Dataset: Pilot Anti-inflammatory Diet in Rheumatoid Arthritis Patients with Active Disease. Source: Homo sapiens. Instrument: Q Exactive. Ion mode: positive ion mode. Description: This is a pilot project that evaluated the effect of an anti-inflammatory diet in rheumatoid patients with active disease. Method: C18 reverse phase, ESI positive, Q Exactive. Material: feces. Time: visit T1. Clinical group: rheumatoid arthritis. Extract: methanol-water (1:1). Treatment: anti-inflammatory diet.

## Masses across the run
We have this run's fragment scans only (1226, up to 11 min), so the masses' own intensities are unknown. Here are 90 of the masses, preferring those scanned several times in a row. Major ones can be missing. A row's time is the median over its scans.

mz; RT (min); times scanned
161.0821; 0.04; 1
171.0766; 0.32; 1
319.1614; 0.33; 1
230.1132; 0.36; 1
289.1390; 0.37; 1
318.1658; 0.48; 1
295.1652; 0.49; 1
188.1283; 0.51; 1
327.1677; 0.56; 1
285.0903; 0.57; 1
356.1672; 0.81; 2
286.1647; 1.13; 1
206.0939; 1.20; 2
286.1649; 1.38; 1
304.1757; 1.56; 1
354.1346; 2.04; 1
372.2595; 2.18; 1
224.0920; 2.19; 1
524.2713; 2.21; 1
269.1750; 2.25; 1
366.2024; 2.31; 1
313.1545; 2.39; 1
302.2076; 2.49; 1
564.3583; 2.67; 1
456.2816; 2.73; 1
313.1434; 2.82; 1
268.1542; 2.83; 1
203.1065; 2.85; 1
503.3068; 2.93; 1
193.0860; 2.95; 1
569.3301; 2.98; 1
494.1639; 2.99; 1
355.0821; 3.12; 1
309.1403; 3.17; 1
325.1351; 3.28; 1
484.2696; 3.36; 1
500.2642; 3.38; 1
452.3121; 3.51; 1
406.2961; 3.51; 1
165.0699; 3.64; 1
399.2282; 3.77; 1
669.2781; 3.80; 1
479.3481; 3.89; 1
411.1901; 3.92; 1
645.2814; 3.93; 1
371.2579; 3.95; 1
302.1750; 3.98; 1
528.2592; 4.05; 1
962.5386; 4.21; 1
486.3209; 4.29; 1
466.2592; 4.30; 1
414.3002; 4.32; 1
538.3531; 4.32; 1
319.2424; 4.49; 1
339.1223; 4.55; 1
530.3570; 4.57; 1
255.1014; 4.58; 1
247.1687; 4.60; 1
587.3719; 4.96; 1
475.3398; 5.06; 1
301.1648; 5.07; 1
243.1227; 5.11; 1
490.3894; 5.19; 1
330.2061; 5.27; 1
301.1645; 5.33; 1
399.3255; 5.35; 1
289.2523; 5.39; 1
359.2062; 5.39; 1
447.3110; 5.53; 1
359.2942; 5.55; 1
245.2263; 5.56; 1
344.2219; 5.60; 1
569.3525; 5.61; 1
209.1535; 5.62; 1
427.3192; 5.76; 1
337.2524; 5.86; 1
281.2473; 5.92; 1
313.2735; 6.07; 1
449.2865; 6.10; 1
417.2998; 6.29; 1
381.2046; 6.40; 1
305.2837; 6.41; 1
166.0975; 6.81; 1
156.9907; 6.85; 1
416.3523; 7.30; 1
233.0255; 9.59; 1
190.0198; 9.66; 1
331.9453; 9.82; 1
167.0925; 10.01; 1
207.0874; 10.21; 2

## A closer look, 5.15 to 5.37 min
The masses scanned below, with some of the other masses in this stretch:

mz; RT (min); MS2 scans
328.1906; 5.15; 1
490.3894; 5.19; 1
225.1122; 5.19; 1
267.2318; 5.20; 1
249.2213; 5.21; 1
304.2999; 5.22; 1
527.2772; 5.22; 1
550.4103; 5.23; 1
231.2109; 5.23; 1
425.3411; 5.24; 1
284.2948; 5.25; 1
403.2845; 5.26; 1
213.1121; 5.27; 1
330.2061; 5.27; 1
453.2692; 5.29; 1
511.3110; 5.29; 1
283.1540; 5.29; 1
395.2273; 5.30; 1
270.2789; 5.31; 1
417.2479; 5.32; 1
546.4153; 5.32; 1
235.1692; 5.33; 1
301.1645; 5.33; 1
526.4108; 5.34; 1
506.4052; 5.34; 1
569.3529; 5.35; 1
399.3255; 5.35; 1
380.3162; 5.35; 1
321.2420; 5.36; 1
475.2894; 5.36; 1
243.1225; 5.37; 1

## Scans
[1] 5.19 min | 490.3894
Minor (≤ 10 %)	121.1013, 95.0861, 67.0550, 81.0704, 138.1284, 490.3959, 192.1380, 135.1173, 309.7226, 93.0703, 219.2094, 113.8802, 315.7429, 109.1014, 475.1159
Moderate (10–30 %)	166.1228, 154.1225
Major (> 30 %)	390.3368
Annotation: The ion is C30H52NO4+. (p = 0.92).
Annotated peaks: 390.3368 C25H44NO2+; 192.1380 C12H18NO+; 166.1228 C10H16NO+; 154.1225 C9H16NO+; 138.1284 C9H16N+; 135.1173 C10H15+; 121.1013 C9H13+; 95.0861 C7H11+; 81.0704 C6H9+; 67.0550 C5H7+

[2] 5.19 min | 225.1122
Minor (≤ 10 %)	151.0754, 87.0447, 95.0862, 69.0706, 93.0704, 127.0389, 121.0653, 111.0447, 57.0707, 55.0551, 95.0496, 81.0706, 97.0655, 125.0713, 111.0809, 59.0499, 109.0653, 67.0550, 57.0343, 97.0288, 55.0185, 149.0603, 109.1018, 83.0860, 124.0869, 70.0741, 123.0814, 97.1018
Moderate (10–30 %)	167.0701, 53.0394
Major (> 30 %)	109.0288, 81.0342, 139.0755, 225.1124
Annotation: C12H17O4+; most likely C12H16O4 as [M+H]+. No structure assigned. (p = 0.85).
Annotated peaks: 225.1124 C12H17O4+ (precursor); 167.0701 C9H11O3+ (loss of C3H6O); 151.0754 C9H11O2+ (loss of C3H6O2); 139.0755 C8H11O2+ (loss of C4H6O2); 127.0389 C6H7O3+ (loss of C6H10O); 121.0653 C8H9O+; 111.0447 C6H7O2+; 109.0288 C6H5O2+; 95.0862 C7H11+; 95.0496 C6H7O+; 93.0704 C7H9+; 87.0447 C4H7O2+; 81.0342 C5H5O+; 69.0706 C5H9+; 57.0707 C4H9+; 55.0551 C4H7+; 53.0394 C4H5+

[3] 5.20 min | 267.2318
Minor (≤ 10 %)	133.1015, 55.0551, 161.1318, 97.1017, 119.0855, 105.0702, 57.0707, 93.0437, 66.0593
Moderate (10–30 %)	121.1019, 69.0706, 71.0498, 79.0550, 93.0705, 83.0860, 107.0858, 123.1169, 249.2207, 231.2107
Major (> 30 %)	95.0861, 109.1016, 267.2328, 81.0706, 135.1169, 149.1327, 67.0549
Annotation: The ion is C17H31O2+. (p = 1.00).
Annotated peaks: 267.2328 C17H31O2+ (precursor); 231.2107 C17H27+ (loss of 2 H2O); 149.1327 C11H17+; 135.1169 C10H15+; 133.1015 C10H13+; 123.1169 C9H15+; 121.1019 C9H13+; 119.0855 C9H11+; 109.1016 C8H13+; 107.0858 C8H11+; 105.0702 C8H9+; 97.1017 C7H13+; 95.0861 C7H11+; 93.0705 C7H9+; 83.0860 C6H11+; 81.0706 C6H9+; 79.0550 C6H7+; 71.0498 C4H7O+; 69.0706 C5H9+; 67.0549 C5H7+; 57.0707 C4H9+; 55.0551 C4H7+

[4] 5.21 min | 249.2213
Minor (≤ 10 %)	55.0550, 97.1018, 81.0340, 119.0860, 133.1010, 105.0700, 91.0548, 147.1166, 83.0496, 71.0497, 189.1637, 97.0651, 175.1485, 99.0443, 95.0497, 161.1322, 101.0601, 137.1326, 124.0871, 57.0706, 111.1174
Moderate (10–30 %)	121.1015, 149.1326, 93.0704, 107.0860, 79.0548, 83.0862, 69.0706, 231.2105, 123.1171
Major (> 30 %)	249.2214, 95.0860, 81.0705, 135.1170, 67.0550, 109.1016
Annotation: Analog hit: FA 18:2 | [M+H-H2O]+ | delta -14.0157 | -CH2. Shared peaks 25, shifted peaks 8. That gives C17H29O+. The scaffold is a hypothesis.
Annotated peaks: 249.2214 C17H29O+ (precursor); 175.1485 C13H19+ (loss of C4H10O); 161.1322 C12H17+ (loss of C5H12O); 149.1326 C11H17+; 147.1166 C11H15+; 137.1326 C10H17+; 135.1170 C10H15+; 133.1010 C10H13+; 123.1171 C9H15+; 121.1015 C9H13+; 119.0860 C9H11+; 109.1016 C8H13+; 107.0860 C8H11+; 105.0700 C8H9+; 97.1018 C7H13+; 97.0651 C6H9O+; 95.0860 C7H11+; 95.0497 C6H7O+; 93.0704 C7H9+; 91.0548 C7H7+; 83.0862 C6H11+; 83.0496 C5H7O+; 81.0705 C6H9+; 81.0340 C5H5O+; 79.0548 C6H7+; 71.0497 C4H7O+; 69.0706 C5H9+; 67.0550 C5H7+; 57.0706 C4H9+; 55.0550 C4H7+

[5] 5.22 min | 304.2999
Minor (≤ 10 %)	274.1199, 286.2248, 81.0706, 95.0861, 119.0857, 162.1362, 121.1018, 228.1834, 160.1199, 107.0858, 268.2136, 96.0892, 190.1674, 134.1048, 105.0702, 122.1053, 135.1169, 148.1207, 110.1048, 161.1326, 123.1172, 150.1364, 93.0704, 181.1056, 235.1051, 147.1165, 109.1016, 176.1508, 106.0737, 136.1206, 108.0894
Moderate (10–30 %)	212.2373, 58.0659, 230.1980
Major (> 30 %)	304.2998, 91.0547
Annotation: The ion is C21H38N+. (p = 1.00).
Annotated peaks: 304.2998 C21H38N+ (precursor); 212.2373 C14H30N+ (loss of C7H8); 161.1326 C12H17+; 147.1165 C11H15+; 135.1169 C10H15+; 123.1172 C9H15+; 121.1018 C9H13+; 119.0857 C9H11+; 109.1016 C8H13+; 107.0858 C8H11+; 105.0702 C8H9+; 95.0861 C7H11+; 93.0704 C7H9+; 91.0547 C7H7+; 81.0706 C6H9+; 58.0659 C3H8N+

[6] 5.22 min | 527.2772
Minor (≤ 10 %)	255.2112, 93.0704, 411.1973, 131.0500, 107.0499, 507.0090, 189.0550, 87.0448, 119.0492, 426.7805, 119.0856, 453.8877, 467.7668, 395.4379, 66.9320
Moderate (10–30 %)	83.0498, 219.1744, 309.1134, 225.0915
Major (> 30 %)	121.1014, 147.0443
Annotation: C34H39O5+; most likely C34H38O5 as [M+H]+. No structure assigned. (p = 0.96).
Annotated peaks: 411.1973 C28H27O3+; 309.1134 C19H17O4+; 255.2112 C19H27+; 225.0915 C15H13O2+; 219.1744 C15H23O+; 189.0550 C11H9O3+; 147.0443 C9H7O2+; 131.0500 C9H7O+; 121.1014 C9H13+; 107.0499 C7H7O+; 93.0704 C7H9+; 83.0498 C5H7O+

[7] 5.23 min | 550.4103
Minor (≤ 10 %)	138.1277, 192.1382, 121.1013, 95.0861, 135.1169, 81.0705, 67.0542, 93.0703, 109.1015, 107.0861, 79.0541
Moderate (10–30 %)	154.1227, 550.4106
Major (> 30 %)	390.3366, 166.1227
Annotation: The ion is C32H56NO6+. (p = 0.94).
Annotated peaks: 550.4106 C32H56NO6+ (precursor); 390.3366 C25H44NO2+; 192.1382 C12H18NO+; 166.1227 C10H16NO+; 154.1227 C9H16NO+; 138.1277 C9H16N+; 135.1169 C10H15+; 121.1013 C9H13+; 95.0861 C7H11+; 81.0705 C6H9+; 67.0542 C5H7+

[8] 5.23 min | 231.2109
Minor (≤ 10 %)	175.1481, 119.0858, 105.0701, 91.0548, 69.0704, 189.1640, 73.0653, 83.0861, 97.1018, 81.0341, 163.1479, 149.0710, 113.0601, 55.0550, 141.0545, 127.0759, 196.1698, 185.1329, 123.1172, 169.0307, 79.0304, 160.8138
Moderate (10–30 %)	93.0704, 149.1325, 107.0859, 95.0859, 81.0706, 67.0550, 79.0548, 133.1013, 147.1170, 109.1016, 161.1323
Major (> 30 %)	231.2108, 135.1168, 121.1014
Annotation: The ion is C17H27+. (p = 1.00).
Annotated peaks: 231.2108 C17H27+ (precursor); 189.1640 C14H21+ (loss of C3H6); 175.1481 C13H19+ (loss of C4H8); 163.1479 C12H19+ (loss of C5H8); 161.1323 C12H17+ (loss of C5H10); 149.1325 C11H17+ (loss of C6H10); 147.1170 C11H15+ (loss of C6H12); 135.1168 C10H15+ (loss of C7H12); 133.1013 C10H13+ (loss of C7H14); 121.1014 C9H13+; 119.0858 C9H11+; 109.1016 C8H13+; 107.0859 C8H11+; 105.0701 C8H9+; 97.1018 C7H13+; 95.0859 C7H11+; 93.0704 C7H9+; 91.0548 C7H7+; 83.0861 C6H11+; 81.0706 C6H9+; 79.0548 C6H7+; 69.0704 C5H9+; 67.0550 C5H7+; 55.0550 C4H7+

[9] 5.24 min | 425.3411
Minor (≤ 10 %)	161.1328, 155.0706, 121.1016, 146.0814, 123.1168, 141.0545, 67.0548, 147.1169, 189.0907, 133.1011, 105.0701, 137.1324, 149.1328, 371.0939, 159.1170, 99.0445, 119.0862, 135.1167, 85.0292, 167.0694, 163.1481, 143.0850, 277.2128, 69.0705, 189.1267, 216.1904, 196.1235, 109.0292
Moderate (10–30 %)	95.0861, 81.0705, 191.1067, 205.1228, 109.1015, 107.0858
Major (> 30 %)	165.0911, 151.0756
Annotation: [M+H]+ of C29H44O2; best candidate, uncertain: alpha-Tocotrienol, CC(C)=CCCC(C)=CCCC(C)=CCCC1(C)CCc2c(C)c(O)c(C)c(C)c2O1. (p = 0.57).
Candidates for C29H44O2 [M+H]+, with the chance of each: alpha-Tocotrienol, CC(C)=CCCC(C)=CCCC(C)=CCCC1(C)CCc2c(C)c(O)c(C)c(C)c2O1 57%; C=C(CCC=C(C)CCC=C(C)CCC=C(C)C)CCc1c(C)c(O)c(C)c(C)c1O 13%; COc1c(CC=C(C)CCC=C(C)CCC=C(C)CCC=C(C)C)cc(O)c(C)c1C 4%; COc1cc2c(c(C)c1C)OC(C)(CCC=C(C)CCC=C(C)CCC=C(C)C)CC2 3%; something else 23%
Annotated peaks: 205.1228 C13H17O2+; 191.1067 C12H15O2+; 189.0907 C12H13O2+; 165.0911 C10H13O2+; 163.1481 C12H19+; 161.1328 C12H17+; 159.1170 C12H15+; 151.0756 C9H11O2+; 149.1328 C11H17+; 147.1169 C11H15+; 143.0850 C11H11+; 137.1324 C10H17+; 135.1167 C10H15+; 133.1011 C10H13+; 123.1168 C9H15+; 121.1016 C9H13+; 119.0862 C9H11+; 109.1015 C8H13+; 107.0858 C8H11+; 105.0701 C8H9+; 99.0445 C5H7O2+; 95.0861 C7H11+; 85.0292 C4H5O2+; 81.0705 C6H9+; 69.0705 C5H9+; 67.0548 C5H7+

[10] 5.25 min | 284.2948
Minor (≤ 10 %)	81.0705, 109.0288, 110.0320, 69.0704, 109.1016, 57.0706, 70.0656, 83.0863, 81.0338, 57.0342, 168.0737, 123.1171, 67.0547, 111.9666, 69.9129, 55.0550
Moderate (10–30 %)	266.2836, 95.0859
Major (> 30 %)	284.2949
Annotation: The ion is C18H38NO+. (p = 0.99).
Annotated peaks: 284.2949 C18H38NO+ (precursor); 123.1171 C9H15+; 109.1016 C8H13+; 95.0859 C7H11+; 83.0863 C6H11+; 81.0705 C6H9+; 70.0656 C4H8N+; 69.0704 C5H9+; 67.0547 C5H7+; 57.0706 C4H9+; 57.0342 C3H5O+; 55.0550 C4H7+

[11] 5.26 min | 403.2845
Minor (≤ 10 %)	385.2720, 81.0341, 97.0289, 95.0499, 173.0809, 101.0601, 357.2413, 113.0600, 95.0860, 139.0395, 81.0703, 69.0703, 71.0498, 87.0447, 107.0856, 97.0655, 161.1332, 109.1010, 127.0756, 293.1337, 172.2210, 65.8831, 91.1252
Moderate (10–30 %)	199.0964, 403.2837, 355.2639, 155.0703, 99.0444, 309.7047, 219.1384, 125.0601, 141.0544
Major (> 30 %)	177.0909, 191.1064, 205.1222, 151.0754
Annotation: The ion is C25H39O4+. This scan alone may not settle the call. (p = 0.94).
Annotated peaks: 403.2837 C25H39O4+ (precursor); 355.2639 C24H35O2+ (loss of CH4O2); 219.1384 C14H19O2+; 205.1222 C13H17O2+; 199.0964 C10H15O4+; 191.1064 C12H15O2+; 177.0909 C11H13O2+; 173.0809 C8H13O4+; 161.1332 C12H17+; 155.0703 C8H11O3+; 151.0754 C9H11O2+; 141.0544 C7H9O3+; 139.0395 C7H7O3+; 127.0756 C7H11O2+; 125.0601 C7H9O2+; 113.0600 C6H9O2+; 109.1010 C8H13+; 107.0856 C8H11+; 101.0601 C5H9O2+; 99.0444 C5H7O2+; 97.0655 C6H9O+; 97.0289 C5H5O2+; 95.0860 C7H11+; 95.0499 C6H7O+; 87.0447 C4H7O2+; 81.0703 C6H9+; 81.0341 C5H5O+; 71.0498 C4H7O+; 69.0703 C5H9+

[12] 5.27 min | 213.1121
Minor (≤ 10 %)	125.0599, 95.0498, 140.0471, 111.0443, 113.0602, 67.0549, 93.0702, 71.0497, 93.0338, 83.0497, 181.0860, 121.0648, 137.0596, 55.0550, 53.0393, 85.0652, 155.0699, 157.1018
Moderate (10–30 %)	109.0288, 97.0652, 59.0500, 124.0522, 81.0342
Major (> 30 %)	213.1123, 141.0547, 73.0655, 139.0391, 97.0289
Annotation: C11H17O4+; most likely C11H16O4 as [M+H]+. No structure assigned. (p = 0.83).
Annotated peaks: 213.1123 C11H17O4+ (precursor); 141.0547 C7H9O3+ (loss of C4H8O); 139.0391 C7H7O3+ (loss of C4H10O); 125.0599 C7H9O2+ (loss of C4H8O2); 124.0522 C7H8O2+•; 113.0602 C6H9O2+; 111.0443 C6H7O2+; 109.0288 C6H5O2+; 97.0652 C6H9O+; 97.0289 C5H5O2+; 95.0498 C6H7O+; 81.0342 C5H5O+; 73.0655 C4H9O+; 67.0549 C5H7+; 59.0500 C3H7O+

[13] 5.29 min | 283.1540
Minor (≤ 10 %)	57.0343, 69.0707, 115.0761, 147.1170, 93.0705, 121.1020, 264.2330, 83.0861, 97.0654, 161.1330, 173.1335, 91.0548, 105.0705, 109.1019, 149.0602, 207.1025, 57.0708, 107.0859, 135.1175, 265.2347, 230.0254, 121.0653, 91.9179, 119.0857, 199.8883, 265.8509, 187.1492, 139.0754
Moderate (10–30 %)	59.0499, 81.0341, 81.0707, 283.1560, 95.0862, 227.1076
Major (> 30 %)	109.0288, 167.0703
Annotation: Tentative composition C15H23O5+. This ion alone may not settle the call. (p = 0.78).
Annotated peaks: 283.1560 C15H23O5+ (precursor); 207.1025 C12H15O3+ (loss of C3H8O2); 173.1335 C13H17+; 167.0703 C9H11O3+; 161.1330 C12H17+; 149.0602 C9H9O2+; 147.1170 C11H15+; 135.1175 C10H15+; 121.1020 C9H13+; 115.0761 C6H11O2+; 109.1019 C8H13+; 109.0288 C6H5O2+; 107.0859 C8H11+; 105.0705 C8H9+; 97.0654 C6H9O+; 95.0862 C7H11+; 93.0705 C7H9+; 91.0548 C7H7+; 83.0861 C6H11+; 81.0707 C6H9+; 81.0341 C5H5O+; 69.0707 C5H9+; 59.0499 C3H7O+; 57.0708 C4H9+; 57.0343 C3H5O+

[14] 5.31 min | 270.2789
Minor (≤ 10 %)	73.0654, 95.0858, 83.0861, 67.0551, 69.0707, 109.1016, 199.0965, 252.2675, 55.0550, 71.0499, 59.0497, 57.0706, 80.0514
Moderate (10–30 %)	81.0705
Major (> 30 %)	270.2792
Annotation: The ion is C17H36NO+. (p = 0.98).
Annotated peaks: 270.2792 C17H36NO+ (precursor); 109.1016 C8H13+; 95.0858 C7H11+; 83.0861 C6H11+; 81.0705 C6H9+; 73.0654 C4H9O+; 71.0499 C4H7O+; 69.0707 C5H9+; 67.0551 C5H7+; 59.0497 C3H7O+; 57.0706 C4H9+; 55.0550 C4H7+

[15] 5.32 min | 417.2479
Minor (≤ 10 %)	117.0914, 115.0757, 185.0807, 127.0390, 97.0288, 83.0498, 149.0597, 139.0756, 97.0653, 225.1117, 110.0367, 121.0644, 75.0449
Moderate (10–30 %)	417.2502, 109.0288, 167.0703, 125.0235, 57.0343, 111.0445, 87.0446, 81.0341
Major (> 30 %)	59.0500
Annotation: Tentative composition C21H37O8+. (p = 0.61).
Annotated peaks: 417.2502 C21H37O8+ (precursor); 185.0807 C9H13O4+; 167.0703 C9H11O3+; 149.0597 C9H9O2+; 139.0756 C8H11O2+; 127.0390 C6H7O3+; 125.0235 C6H5O3+; 117.0914 C6H13O2+; 115.0757 C6H11O2+; 111.0445 C6H7O2+; 109.0288 C6H5O2+; 97.0653 C6H9O+; 97.0288 C5H5O2+; 87.0446 C4H7O2+; 83.0498 C5H7O+; 81.0341 C5H5O+; 59.0500 C3H7O+; 57.0343 C3H5O+

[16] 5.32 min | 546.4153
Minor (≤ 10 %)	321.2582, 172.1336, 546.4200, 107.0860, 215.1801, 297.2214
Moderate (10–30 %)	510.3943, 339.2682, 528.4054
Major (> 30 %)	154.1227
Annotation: C33H56NO5+; most likely C33H55NO5 as [M+H]+. No structure assigned. (p = 0.98).
Candidates for C33H55NO5 [M+H]+, with the chance of each: Deoxycholic acid-gabapentin, CC(CCC(=O)NCC1(CC(=O)O)CCCCC1)C1CCC2C3CCC4CC(O)CCC4(C)C3CC(O)C12C (in silico) 20%; CC(CCC(=O)NCC1(CC(=O)O)CCCCC1)C1CCC2C3C(O)CC4CC(O)CCC4(C)C3CCC12C 10%; something else 70%
Annotated peaks: 546.4200 C33H56NO5+ (precursor); 528.4054 C33H54NO4+ (loss of H2O); 510.3943 C33H52NO3+ (loss of 2 H2O); 339.2682 C24H35O+; 172.1336 C9H18NO2+; 154.1227 C9H16NO+

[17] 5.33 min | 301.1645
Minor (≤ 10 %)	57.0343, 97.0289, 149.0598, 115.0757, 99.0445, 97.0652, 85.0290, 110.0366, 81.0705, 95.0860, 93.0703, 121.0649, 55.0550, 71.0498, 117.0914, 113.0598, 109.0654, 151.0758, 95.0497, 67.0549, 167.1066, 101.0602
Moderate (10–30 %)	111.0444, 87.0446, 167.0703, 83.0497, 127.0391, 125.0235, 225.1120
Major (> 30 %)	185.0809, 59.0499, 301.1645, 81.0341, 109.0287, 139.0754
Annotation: C15H25O6+; most likely C15H24O6 as [M+H]+. No structure assigned. (p = 0.80).
Candidates for C15H24O6 [M+H]+, with the chance of each: CC1(C)OC2C3OC(C)(C)OC3C3OC(C)(C)OC3C2O1 14%; C=CCOCC1OC2OC(C)(C)OC2C2OC(C)(C)OC12 4%; something else 82%
Annotated peaks: 301.1645 C15H25O6+ (precursor); 225.1120 C12H17O4+ (loss of C3H8O2); 185.0809 C9H13O4+; 167.0703 C9H11O3+; 149.0598 C9H9O2+; 139.0754 C8H11O2+; 127.0391 C6H7O3+; 125.0235 C6H5O3+; 115.0757 C6H11O2+; 111.0444 C6H7O2+; 109.0287 C6H5O2+; 99.0445 C5H7O2+; 97.0652 C6H9O+; 97.0289 C5H5O2+; 87.0446 C4H7O2+; 85.0290 C4H5O2+; 83.0497 C5H7O+; 81.0705 C6H9+; 81.0341 C5H5O+; 59.0499 C3H7O+; 57.0343 C3H5O+

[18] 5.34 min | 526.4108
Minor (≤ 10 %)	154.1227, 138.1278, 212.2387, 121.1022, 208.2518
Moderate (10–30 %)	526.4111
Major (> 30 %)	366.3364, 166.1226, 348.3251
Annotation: Tentative composition C30H56NO6+. (p = 0.51).
Annotated peaks: 526.4111 C30H56NO6+ (precursor); 366.3364 C23H44NO2+; 166.1226 C10H16NO+; 154.1227 C9H16NO+; 138.1278 C9H16N+

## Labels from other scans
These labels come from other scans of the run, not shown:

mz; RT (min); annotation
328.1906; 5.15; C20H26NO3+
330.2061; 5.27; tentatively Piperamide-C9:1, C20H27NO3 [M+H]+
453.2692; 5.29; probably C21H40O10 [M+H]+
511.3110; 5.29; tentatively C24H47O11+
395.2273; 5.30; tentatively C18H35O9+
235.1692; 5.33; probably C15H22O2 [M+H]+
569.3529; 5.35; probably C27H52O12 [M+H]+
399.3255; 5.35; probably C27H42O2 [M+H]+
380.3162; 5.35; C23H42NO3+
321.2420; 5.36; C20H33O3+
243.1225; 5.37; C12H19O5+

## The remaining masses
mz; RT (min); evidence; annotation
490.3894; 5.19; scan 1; C30H52NO4+
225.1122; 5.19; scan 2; probably C12H16O4 [M+H]+
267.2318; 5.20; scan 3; C17H31O2+
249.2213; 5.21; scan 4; C17H29O+
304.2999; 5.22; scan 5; C21H38N+
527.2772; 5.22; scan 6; probably C34H38O5 [M+H]+
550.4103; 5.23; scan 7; C32H56NO6+
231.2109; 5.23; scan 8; C17H27+
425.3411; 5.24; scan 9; tentatively alpha-Tocotrienol, C29H44O2 [M+H]+
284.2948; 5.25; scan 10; C18H38NO+
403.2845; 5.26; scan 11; probably C25H39O4+
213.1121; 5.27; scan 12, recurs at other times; probably C11H16O4 [M+H]+ (perhaps background, or a peak's tail)
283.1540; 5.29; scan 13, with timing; probably [M+H-H2O]+ of the molecule that gives 301.1645 (C15H24O6)
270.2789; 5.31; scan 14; C17H36NO+
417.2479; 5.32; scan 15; tentatively C21H37O8+
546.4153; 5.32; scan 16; probably C33H55NO5 [M+H]+
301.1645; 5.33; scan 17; probably C15H24O6 [M+H]+
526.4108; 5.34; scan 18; tentatively C30H56NO6+
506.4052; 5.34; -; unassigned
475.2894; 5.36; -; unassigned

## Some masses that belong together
- At 5.33 min, 2 masses probably come from one molecule, C15H24O6: 301.1645 [M+H]+ and 283.1540 [M+H-H2O]+.